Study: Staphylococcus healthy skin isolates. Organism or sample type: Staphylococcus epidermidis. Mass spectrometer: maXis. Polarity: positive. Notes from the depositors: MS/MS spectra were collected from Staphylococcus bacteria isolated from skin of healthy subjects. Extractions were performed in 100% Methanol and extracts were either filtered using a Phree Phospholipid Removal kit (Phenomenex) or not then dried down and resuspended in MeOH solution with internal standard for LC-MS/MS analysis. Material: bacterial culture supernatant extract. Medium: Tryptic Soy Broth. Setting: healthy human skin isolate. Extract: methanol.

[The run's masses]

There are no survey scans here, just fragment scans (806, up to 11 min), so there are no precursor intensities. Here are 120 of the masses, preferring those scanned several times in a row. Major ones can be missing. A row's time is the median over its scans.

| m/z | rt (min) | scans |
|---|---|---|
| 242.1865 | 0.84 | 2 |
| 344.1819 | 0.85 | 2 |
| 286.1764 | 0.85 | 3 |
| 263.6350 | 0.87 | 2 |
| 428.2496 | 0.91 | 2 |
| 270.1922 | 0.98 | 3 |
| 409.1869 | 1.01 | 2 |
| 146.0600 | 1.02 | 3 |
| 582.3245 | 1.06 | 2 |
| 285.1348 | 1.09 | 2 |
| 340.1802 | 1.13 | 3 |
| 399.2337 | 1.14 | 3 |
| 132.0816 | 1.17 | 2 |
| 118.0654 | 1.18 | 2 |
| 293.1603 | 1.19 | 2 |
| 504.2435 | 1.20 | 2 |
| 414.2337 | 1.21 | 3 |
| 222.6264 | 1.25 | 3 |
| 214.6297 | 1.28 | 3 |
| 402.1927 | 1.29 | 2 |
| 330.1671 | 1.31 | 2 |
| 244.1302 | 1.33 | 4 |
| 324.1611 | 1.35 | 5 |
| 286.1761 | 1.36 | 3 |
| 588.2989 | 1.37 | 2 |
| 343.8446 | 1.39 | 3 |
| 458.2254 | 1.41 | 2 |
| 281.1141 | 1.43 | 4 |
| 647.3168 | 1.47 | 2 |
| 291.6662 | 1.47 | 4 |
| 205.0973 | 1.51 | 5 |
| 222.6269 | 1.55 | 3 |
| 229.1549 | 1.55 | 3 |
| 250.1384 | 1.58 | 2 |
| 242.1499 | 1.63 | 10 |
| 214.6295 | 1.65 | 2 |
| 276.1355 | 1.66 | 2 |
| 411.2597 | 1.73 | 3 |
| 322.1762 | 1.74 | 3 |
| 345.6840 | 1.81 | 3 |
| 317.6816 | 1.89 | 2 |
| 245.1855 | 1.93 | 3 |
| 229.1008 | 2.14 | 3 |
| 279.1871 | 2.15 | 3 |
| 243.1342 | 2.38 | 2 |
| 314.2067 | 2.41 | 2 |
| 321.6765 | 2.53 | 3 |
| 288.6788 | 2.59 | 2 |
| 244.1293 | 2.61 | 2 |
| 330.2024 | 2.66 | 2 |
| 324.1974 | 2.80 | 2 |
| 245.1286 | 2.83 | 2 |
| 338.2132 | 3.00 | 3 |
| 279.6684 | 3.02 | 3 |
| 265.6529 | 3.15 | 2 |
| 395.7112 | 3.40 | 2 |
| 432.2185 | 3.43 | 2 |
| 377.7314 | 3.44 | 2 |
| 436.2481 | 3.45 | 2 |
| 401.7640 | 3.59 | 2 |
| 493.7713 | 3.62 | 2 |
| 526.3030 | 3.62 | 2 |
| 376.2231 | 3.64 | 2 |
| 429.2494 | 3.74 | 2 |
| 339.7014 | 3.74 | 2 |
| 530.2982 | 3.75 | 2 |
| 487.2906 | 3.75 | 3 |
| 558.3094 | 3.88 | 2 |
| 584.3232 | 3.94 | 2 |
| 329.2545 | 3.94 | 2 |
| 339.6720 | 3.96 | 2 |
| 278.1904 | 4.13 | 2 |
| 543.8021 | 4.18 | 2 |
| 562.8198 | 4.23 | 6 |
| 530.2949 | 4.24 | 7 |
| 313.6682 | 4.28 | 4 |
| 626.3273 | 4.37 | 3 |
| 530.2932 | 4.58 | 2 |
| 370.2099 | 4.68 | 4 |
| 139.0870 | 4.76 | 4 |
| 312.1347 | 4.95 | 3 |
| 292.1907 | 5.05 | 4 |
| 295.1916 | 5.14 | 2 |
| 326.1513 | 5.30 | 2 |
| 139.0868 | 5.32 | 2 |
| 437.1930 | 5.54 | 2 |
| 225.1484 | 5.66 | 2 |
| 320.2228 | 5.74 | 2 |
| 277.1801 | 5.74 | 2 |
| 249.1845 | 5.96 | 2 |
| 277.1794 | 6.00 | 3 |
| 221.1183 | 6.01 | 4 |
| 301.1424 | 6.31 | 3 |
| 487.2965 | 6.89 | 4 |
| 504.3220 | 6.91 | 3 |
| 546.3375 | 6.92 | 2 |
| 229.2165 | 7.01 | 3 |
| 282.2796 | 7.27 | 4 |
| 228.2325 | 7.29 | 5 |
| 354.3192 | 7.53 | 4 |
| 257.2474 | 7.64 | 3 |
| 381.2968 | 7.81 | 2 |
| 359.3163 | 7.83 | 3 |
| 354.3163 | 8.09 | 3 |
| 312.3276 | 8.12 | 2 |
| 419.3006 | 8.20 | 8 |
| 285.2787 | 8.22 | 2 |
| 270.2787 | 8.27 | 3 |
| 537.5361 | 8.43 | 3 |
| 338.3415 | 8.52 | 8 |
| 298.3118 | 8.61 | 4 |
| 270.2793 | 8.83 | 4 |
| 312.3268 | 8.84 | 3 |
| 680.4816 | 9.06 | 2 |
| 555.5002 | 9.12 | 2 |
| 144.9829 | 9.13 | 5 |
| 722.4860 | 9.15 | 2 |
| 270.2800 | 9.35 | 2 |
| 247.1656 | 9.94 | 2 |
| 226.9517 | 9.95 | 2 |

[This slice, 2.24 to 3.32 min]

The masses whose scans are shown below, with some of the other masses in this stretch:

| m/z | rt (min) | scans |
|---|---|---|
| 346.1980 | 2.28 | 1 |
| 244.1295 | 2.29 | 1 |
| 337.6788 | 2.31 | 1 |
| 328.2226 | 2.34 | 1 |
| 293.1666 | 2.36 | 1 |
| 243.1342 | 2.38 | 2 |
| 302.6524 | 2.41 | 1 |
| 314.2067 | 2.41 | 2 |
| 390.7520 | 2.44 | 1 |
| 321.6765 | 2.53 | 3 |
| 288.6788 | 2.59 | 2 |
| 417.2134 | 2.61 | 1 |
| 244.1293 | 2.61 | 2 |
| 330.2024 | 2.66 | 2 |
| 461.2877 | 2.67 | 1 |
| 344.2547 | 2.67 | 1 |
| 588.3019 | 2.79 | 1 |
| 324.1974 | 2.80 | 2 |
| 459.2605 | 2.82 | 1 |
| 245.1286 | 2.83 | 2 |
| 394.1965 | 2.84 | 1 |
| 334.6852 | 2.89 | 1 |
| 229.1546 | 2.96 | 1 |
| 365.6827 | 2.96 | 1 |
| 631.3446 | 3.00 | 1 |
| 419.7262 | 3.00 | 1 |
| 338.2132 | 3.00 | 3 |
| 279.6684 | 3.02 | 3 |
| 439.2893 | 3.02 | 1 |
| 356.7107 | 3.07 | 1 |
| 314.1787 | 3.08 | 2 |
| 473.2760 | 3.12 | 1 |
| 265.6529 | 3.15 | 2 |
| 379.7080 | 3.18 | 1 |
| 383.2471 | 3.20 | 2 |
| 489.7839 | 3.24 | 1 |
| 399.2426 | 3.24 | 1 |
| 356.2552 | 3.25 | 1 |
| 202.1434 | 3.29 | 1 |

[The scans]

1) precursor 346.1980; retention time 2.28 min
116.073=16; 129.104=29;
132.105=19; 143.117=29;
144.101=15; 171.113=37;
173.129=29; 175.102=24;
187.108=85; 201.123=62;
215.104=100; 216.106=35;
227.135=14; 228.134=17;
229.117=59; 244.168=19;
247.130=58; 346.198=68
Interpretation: Best ion formula, uncertain: C15H28N3O6+. A better scan would help confirm this. (p = 0.82).
Peak formulas, by exact mass:
- 143.117 C7H15N2O+
- 144.101 C7H14NO2+
- 171.113 C8H15N2O2+
- 173.129 C8H17N2O2+
- 187.108 C8H15N2O3+
- 201.123 C9H17N2O3+
- 228.134 C10H18N3O3+
- 229.117 C10H17N2O4+
- 244.168 C11H22N3O3+
- 247.130 C10H19N2O5+ (C5H9NO lost)
- 346.198 precursor
Structure candidates for C15H27N3O6 [M+H]+, most likely first:
- Leu-Asp-Val, CC(C)CC(N)C(=O)NC(CC(=O)O)C(=O)NC(C(=O)O)C(C)C (0.14)
- Val-Asp-Leu, CC(C)CC(NC(=O)C(CC(=O)O)NC(=O)C(N)C(C)C)C(=O)O (0.09)
- Val-Asp-Ile, CCC(C)C(NC(=O)C(CC(=O)O)NC(=O)C(N)C(C)C)C(=O)O (0.06)
- not listed (0.71)

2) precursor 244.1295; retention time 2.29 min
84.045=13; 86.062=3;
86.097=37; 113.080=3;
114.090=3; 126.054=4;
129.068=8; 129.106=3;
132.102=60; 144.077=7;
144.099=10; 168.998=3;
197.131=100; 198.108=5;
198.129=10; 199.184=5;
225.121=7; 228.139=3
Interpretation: Likely formula C10H17N3O4 ([M+H]+, ion C10H18N3O4+). A better scan would help confirm this. (p = 0.75).
Peak formulas, by exact mass:
- 84.045 C4H6NO+
- 86.097 C5H12N+
- 132.102 C6H14NO2+
- 144.077 C5H10N3O2+

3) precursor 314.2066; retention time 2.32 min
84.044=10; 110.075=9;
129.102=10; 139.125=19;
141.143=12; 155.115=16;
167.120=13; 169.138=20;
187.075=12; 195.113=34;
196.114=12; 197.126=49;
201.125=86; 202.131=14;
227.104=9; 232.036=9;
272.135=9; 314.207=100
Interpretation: Best ion formula, uncertain: C15H28N3O4+. (p = 0.57).
Peak formulas, by exact mass:
- 84.044 C4H6NO+
- 129.102 C6H13N2O+
- 195.113 C10H15N2O2+
- 197.126 C10H17N2O2+
- 227.104 C10H15N2O4+ (C5H13N lost)
- 314.207 precursor
Structure candidates for C15H27N3O4 [M+H]+, most likely first:
- CC(C)CC(N)C(=O)N1CCC(C(=O)NC(C)C(=O)O)CC1 (0.20)
- not listed (0.80)

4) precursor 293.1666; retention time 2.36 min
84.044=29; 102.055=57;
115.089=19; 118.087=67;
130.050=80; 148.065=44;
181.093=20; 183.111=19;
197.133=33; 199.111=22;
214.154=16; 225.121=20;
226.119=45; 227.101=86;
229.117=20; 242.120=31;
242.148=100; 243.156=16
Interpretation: Low-mass fragments fit 118.087 C5H12NO2+, 102.055 C4H8NO2+.

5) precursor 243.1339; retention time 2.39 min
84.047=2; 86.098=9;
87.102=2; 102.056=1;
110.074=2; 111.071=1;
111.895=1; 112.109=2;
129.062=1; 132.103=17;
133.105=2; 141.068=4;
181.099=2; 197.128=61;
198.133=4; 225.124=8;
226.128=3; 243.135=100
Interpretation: Likely formula C11H18N2O4 ([M+H]+, ion C11H19N2O4+). (p = 0.81). Likely class: Carboxylic acids and derivatives.
Peak formulas, by exact mass:
- 86.098 C5H12N+
- 132.103 C6H14NO2+
- 197.128 C10H17N2O2+ (CH2O2 lost)
- 225.124 C11H17N2O3+ (H2O lost)
- 243.135 precursor
Structure candidates for C11H18N2O4 [M+H]+, most likely first:
- Pyroglutamylleucine, CC(C)CC(NC(=O)C1CCC(=O)N1)C(=O)O (0.43)
- PyroglutamylIsoleucine, CCC(C)C(NC(=O)C1CCC(=O)N1)C(=O)O (0.09)
- not listed (0.48)

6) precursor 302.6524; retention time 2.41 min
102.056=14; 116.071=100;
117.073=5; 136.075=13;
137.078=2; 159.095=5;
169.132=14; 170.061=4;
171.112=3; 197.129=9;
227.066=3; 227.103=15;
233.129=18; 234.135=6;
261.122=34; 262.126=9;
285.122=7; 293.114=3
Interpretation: Low-mass fragments fit 102.056 C4H8NO2+.

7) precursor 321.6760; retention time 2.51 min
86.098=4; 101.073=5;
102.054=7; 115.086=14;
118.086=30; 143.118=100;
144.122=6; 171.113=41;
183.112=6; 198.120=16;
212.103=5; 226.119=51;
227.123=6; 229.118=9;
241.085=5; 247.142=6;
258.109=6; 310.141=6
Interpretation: Low-mass fragments fit 118.086 C5H12NO2+, 115.086 C5H11N2O+, 102.054 C4H8NO2+.

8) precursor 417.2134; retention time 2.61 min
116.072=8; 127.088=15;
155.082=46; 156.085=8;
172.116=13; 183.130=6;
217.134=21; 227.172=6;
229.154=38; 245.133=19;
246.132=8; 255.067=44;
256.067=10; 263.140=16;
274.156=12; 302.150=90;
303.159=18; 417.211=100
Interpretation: Likely formula C21H28N4O5 ([M+H]+, ion C21H29N4O5+). (p = 0.75).
Peak formulas, by exact mass:
- 116.072 C5H10NO2+
- 127.088 C6H11N2O+
- 155.082 C7H11N2O2+
- 217.134 C13H17N2O+
- 229.154 C11H21N2O3+
- 245.133 C19H17+
- 246.132 C11H20NO5+
- 255.067 C15H11O4+
- 302.150 C16H20N3O3+
- 417.211 precursor
Structure candidates for C21H28N4O5 [M+H]+, most likely first:
- NCC(=O)N1CCCC1C(=O)NC(Cc1ccccc1)C(=O)N1CCCC1C(=O)O (in silico) (0.12)
- not listed (0.88)

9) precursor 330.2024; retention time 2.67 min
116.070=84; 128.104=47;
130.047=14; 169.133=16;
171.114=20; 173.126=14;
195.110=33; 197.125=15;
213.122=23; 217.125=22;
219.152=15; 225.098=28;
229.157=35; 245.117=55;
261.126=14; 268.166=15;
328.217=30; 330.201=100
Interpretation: Best ion formula, uncertain: C15H28N3O5+. A better scan would help confirm this. (p = 0.76).
Peak formulas, by exact mass:
- 116.070 C5H10NO2+
- 169.133 C9H17N2O+
- 171.114 C8H15N2O2+
- 213.122 C10H17N2O3+
- 217.125 C14H17O2+
- 268.166 C13H22N3O3+ (C2H6O2 lost)
- 330.201 precursor

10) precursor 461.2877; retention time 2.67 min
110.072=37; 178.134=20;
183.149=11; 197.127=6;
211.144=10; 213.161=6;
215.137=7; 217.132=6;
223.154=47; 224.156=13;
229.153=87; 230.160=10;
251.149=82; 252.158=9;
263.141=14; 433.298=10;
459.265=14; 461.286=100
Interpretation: Best ion formula, uncertain: C23H37N6O4+. (p = 0.57).
Peak formulas, by exact mass:
- 110.072 C5H8N3+
- 178.134 C10H16N3+
- 183.149 C10H19N2O+
- 211.144 C11H19N2O2+
- 217.132 C13H17N2O+
- 223.154 C11H19N4O+
- 229.153 C11H21N2O3+
- 230.160 C9H20N5O2+
- 251.149 C12H19N4O2+
- 252.158 C14H22NO3+
- 263.141 C14H19N2O3+
- 461.286 precursor

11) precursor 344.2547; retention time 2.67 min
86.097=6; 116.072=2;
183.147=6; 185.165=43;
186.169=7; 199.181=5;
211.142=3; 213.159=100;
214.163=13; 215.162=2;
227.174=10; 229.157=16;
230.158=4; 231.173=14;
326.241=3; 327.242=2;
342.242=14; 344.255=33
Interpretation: [M+H]+ of C17H33N3O4; a weak lead is Ile-Val-Leu, CCC(C)C(N)C(=O)NC(C(=O)NC(CC(C)C)C(=O)O)C(C)C or something close to it. (p = 0.51). Likely class: Polypeptides.
Peak formulas, by exact mass:
- 86.097 C5H12N+
- 183.147 C10H19N2O+
- 185.165 C10H21N2O+
- 199.181 C11H23N2O+
- 213.159 C11H21N2O2+
- 227.174 C12H23N2O2+
- 229.157 C16H21O+
- 231.173 C16H23O+
- 344.255 precursor

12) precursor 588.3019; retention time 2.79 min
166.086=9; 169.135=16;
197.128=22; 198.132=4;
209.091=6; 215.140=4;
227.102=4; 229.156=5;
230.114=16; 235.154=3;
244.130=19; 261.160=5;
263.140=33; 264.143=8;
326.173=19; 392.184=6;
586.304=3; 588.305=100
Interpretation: [M+H]+ of C29H41N5O8; a weak lead is CC(C)C(NC(=O)C1CCCN1)C(=O)NC(CCC(=O)O)C(=O)N1CCCC1C(=O)NC(Cc1ccccc1)C(=O)O or something close to it. (p = 0.51).
Peak formulas, by exact mass:
- 166.086 C9H12NO2+
- 169.135 C9H17N2O+
- 197.128 C10H17N2O2+
- 209.091 C10H13N2O3+
- 215.140 C10H19N2O3+
- 227.102 C10H15N2O4+
- 230.114 C9H16N3O4+
- 261.160 C15H21N2O2+
- 588.305 precursor
Structure candidates for C29H41N5O8 [M+H]+, most likely first:
- CC(C)C(NC(=O)C1CCCN1)C(=O)NC(CCC(=O)O)C(=O)N1CCCC1C(=O)NC(Cc1ccccc1)C(=O)O (0.39)
- CC=C(N)C(=O)NC(CC(C)C)C(=O)NC(CCC(=O)O)C(=O)N1CCCC1C(=O)NC(Cc1ccccc1)C(=O)O (in silico) (0.03)
- not listed (0.58)

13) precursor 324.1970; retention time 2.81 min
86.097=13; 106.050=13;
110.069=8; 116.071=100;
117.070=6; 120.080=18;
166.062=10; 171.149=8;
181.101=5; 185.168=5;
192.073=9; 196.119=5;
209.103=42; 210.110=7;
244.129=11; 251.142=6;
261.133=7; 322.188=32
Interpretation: Low-mass fragments fit 116.071 C5H10NO2+, 86.097 C5H12N+. Candidate ion formulas, none certain: C14H30NO7+ 0.09.

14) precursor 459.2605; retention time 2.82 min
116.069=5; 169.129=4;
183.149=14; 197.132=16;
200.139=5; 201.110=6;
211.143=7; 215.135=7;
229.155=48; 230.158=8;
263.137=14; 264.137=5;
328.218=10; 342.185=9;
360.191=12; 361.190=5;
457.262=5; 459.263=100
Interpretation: Best ion formula, uncertain: C21H39N4O5S+. (p = 0.56).
Peak formulas, by exact mass:
- 183.149 C10H19N2O+
- 197.132 C15H17+
- 200.139 C9H18N3O2+
- 211.143 C11H19N2O2+
- 229.155 C11H21N2O3+
- 342.185 C16H28N3O3S+
- 360.191 C16H30N3O4S+ (C5H9NO lost)
- 459.263 precursor

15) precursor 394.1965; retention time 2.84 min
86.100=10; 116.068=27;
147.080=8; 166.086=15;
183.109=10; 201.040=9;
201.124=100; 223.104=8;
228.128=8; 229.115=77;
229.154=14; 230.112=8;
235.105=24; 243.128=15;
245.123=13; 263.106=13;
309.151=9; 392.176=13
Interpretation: Likely formula C19H27N3O6 ([M+H]+, ion C19H28N3O6+). A better scan would help confirm this. (p = 0.74).
Peak formulas, by exact mass:
- 147.080 C10H11O+
- 166.086 C9H12NO2+
- 201.040 C8H9O6+
- 201.124 C9H17N2O3+
- 229.154 C11H21N2O3+
- 230.112 C9H16N3O4+
- 263.106 C18H15O2+
Structure candidates for C19H27N3O6 [M+H]+, most likely first:
- Asp-Leu-Phe, CC(C)CC(NC(=O)C(N)CC(=O)O)C(=O)NC(Cc1ccccc1)C(=O)O (0.07)
- Glu-Val-Phe, CC(C)C(NC(=O)C(N)CCC(=O)O)C(=O)NC(Cc1ccccc1)C(=O)O (0.07)
- Asp-Ile-Phe, CCC(C)C(NC(=O)C(N)CC(=O)O)C(=O)NC(Cc1ccccc1)C(=O)O (0.05)
- not listed (0.81)

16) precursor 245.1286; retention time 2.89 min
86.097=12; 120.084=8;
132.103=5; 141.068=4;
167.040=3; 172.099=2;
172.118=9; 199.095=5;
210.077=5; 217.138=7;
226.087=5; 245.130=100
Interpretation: [M+H]+ of C14H16N2O2; a weak lead is cyclo(L-Phe-D-Pro), O=C1NC(Cc2ccccc2)C(=O)N2CCCC12 or something close to it.

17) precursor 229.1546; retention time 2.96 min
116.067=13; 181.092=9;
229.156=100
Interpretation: Best ion formula, uncertain: C11H21N2O3+. May be an in-source fragment.

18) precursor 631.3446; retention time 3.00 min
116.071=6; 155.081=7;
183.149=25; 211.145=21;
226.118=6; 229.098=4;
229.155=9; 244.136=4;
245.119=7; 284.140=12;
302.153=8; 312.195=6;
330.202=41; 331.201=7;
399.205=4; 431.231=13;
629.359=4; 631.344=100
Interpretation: Likely formula C31H46N6O8 ([M+H]+, ion C31H47N6O8+). (p = 0.87). Likely class: Polypeptides.
Peak formulas, by exact mass:
- 116.071 C5H10NO2+
- 155.081 C7H11N2O2+
- 183.149 C10H19N2O+
- 211.145 C11H19N2O2+
- 226.118 C10H16N3O3+
- 229.155 C11H21N2O3+
- 244.136 C15H18NO2+
- 431.231 C22H31N4O5+
- 631.344 precursor

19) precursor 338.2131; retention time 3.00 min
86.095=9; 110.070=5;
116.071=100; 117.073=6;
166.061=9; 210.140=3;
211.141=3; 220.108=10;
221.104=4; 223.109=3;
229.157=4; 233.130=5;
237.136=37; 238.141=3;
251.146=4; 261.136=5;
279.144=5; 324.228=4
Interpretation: Low-mass fragments fit 116.071 C5H10NO2+, 86.095 C5H12N+.

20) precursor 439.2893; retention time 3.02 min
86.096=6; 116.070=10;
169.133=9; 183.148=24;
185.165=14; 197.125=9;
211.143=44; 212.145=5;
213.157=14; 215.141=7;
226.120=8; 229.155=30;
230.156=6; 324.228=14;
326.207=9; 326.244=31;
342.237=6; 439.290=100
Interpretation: Likely formula C22H38N4O5 ([M+H]+, ion C22H39N4O5+). (p = 0.93). Likely class: Polypeptides. A better scan would help confirm this.
Peak formulas, by exact mass:
- 86.096 C5H12N+
- 116.070 C5H10NO2+
- 169.133 C9H17N2O+
- 183.148 C10H19N2O+
- 185.165 C10H21N2O+
- 197.125 C5H17N4O4+
- 211.143 C11H19N2O2+
- 213.157 C11H21N2O2+
- 229.155 C11H21N2O3+
- 324.228 C17H30N3O3+
- 326.207 C16H28N3O4+
- 326.244 C17H32N3O3+
- 342.237 C17H32N3O4+ (C5H7NO lost)
- 439.290 precursor
Structure candidates for C22H38N4O5 [M+H]+, most likely first:
- CCC(C)C(N)C(=O)N1CCCC1C(=O)NC(CC(C)C)C(=O)N1CCCC1C(=O)O (in silico) (0.06)
- CC(C)CC(N)C(=O)N1CCCC1C(=O)NC(CC(C)C)C(=O)N1CCCC1C(=O)O (in silico) (0.06)
- CCC(C)C(NC(=O)C1CCCN1C(=O)C(N)CC(C)C)C(=O)N1CCCC1C(=O)O (in silico) (0.04)
- not listed (0.84)

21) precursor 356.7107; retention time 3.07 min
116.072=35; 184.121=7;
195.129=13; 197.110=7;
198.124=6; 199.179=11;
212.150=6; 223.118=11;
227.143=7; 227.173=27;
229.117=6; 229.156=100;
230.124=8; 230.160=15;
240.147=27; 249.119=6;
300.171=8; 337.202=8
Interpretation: Low-mass fragments fit 116.072 C5H10NO2+.

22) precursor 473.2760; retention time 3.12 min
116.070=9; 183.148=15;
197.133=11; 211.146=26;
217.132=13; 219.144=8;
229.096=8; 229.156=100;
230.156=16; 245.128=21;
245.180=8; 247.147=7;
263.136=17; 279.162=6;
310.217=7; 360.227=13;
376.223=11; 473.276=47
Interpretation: Likely formula C25H36N4O5 ([M+H]+, ion C25H37N4O5+). (p = 0.92). Likely class: Polypeptides. A better scan would help confirm this.
Peak formulas, by exact mass:
- 116.070 C5H10NO2+
- 183.148 C10H19N2O+
- 197.133 C15H17+
- 211.146 C16H19+
- 217.132 C13H17N2O+
- 219.144 C8H19N4O3+
- 229.096 C13H13N2O2+
- 230.156 C15H20NO+
- 245.128 C14H17N2O2+
- 247.147 C19H19+
- 279.162 C17H19N4+
- 310.217 C21H28NO+
- 360.227 C20H30N3O3+
- 376.223 C20H30N3O4+ (C5H7NO lost)
- 473.276 precursor
Structure candidates for C25H36N4O5 [M+H]+, most likely first:
- CCC(C)C(NC(=O)C1CCCN1C(=O)C(Cc1ccccc1)NC(=O)C1CCCN1)C(=O)O (in silico) (0.17)
- CC(C)CC(NC(=O)C1CCCN1C(=O)C(Cc1ccccc1)NC(=O)C1CCCN1)C(=O)O (in silico) (0.03)
- not listed (0.80)

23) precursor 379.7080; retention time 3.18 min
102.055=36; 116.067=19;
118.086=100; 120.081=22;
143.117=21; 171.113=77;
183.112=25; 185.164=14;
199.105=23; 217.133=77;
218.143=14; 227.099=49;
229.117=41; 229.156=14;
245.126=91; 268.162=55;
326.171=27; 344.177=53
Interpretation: Low-mass fragments fit 118.086 C5H12NO2+, 102.055 C4H8NO2+.

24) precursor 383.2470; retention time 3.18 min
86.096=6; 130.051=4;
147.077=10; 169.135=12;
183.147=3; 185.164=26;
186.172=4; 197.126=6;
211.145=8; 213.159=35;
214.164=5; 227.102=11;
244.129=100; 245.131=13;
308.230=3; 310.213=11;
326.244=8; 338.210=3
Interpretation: Low-mass fragments fit 169.135 C9H17N2O+, 86.096 C5H12N+.

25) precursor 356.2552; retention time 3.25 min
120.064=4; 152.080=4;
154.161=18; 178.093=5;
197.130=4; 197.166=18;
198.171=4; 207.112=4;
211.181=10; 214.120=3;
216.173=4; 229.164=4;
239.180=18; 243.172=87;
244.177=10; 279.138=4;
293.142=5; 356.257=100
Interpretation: Likely formula C18H33N3O4 ([M+H]+, ion C18H34N3O4+). (p = 0.74). Likely class: Carboxylic acids and derivatives. A better scan would help confirm this.
Peak formulas, by exact mass:
- 120.064 C4H10NO3+
- 197.130 C10H17N2O2+
- 197.166 C11H21N2O+
- 211.181 C12H23N2O+
- 356.257 precursor

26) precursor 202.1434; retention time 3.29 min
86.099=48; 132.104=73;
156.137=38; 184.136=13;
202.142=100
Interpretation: Composition C10H20NO3+; not identified further. A better scan would help confirm this.

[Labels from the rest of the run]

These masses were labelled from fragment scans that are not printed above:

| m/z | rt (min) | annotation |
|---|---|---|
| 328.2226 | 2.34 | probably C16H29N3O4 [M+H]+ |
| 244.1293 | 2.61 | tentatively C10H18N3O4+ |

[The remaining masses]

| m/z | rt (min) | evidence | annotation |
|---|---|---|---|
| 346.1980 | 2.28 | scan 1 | tentatively C15H28N3O6+ |
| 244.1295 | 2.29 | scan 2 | probably C10H17N3O4 [M+H]+ |
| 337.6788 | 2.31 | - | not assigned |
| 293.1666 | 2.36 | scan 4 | not assigned |
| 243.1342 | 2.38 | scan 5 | probably C11H18N2O4 [M+H]+ |
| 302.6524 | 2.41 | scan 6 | not assigned |
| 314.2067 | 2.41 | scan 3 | tentatively C15H28N3O4+ |
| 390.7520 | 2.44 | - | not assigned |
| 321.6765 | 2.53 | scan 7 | not assigned |
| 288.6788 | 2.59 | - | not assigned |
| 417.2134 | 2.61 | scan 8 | probably C21H28N4O5 [M+H]+ |
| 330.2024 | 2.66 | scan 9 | tentatively C15H28N3O5+ |
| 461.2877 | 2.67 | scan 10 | tentatively C23H37N6O4+ |
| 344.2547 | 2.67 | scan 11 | tentatively Ile-Val-Leu or an isomer, C17H33N3O4 [M+H]+ |
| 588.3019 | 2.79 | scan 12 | tentatively CC(C)C(NC(=O)C1CCCN1)C(=O)NC(CCC(=O)O)C(=O)N1CCCC1C(=O)NC(Cc1ccccc1)C(=O)O or an isomer, C29H41N5O8 [M+H]+ |
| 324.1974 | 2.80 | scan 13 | not assigned |
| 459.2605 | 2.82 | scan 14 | tentatively C21H39N4O5S+ |
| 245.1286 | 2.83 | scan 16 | tentatively cyclo(L-Phe-D-Pro) or an isomer, C14H16N2O2 [M+H]+ |
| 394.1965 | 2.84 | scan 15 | probably C19H27N3O6 [M+H]+ |
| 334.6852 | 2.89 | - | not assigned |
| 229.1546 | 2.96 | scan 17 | tentatively C11H21N2O3+ |
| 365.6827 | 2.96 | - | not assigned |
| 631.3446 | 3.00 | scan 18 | probably C31H46N6O8 [M+H]+ |
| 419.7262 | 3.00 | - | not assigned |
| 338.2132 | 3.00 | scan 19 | not assigned |
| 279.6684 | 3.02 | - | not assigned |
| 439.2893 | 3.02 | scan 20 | probably C22H38N4O5 [M+H]+ |
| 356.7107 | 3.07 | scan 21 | not assigned |
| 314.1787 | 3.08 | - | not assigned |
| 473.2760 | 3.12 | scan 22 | probably C25H36N4O5 [M+H]+ |
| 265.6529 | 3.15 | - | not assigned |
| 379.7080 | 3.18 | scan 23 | not assigned |
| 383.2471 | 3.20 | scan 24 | not assigned |
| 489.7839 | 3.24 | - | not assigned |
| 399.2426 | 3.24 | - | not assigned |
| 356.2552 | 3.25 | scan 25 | probably C18H33N3O4 [M+H]+ |
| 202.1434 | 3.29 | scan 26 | probably C10H20NO3+ |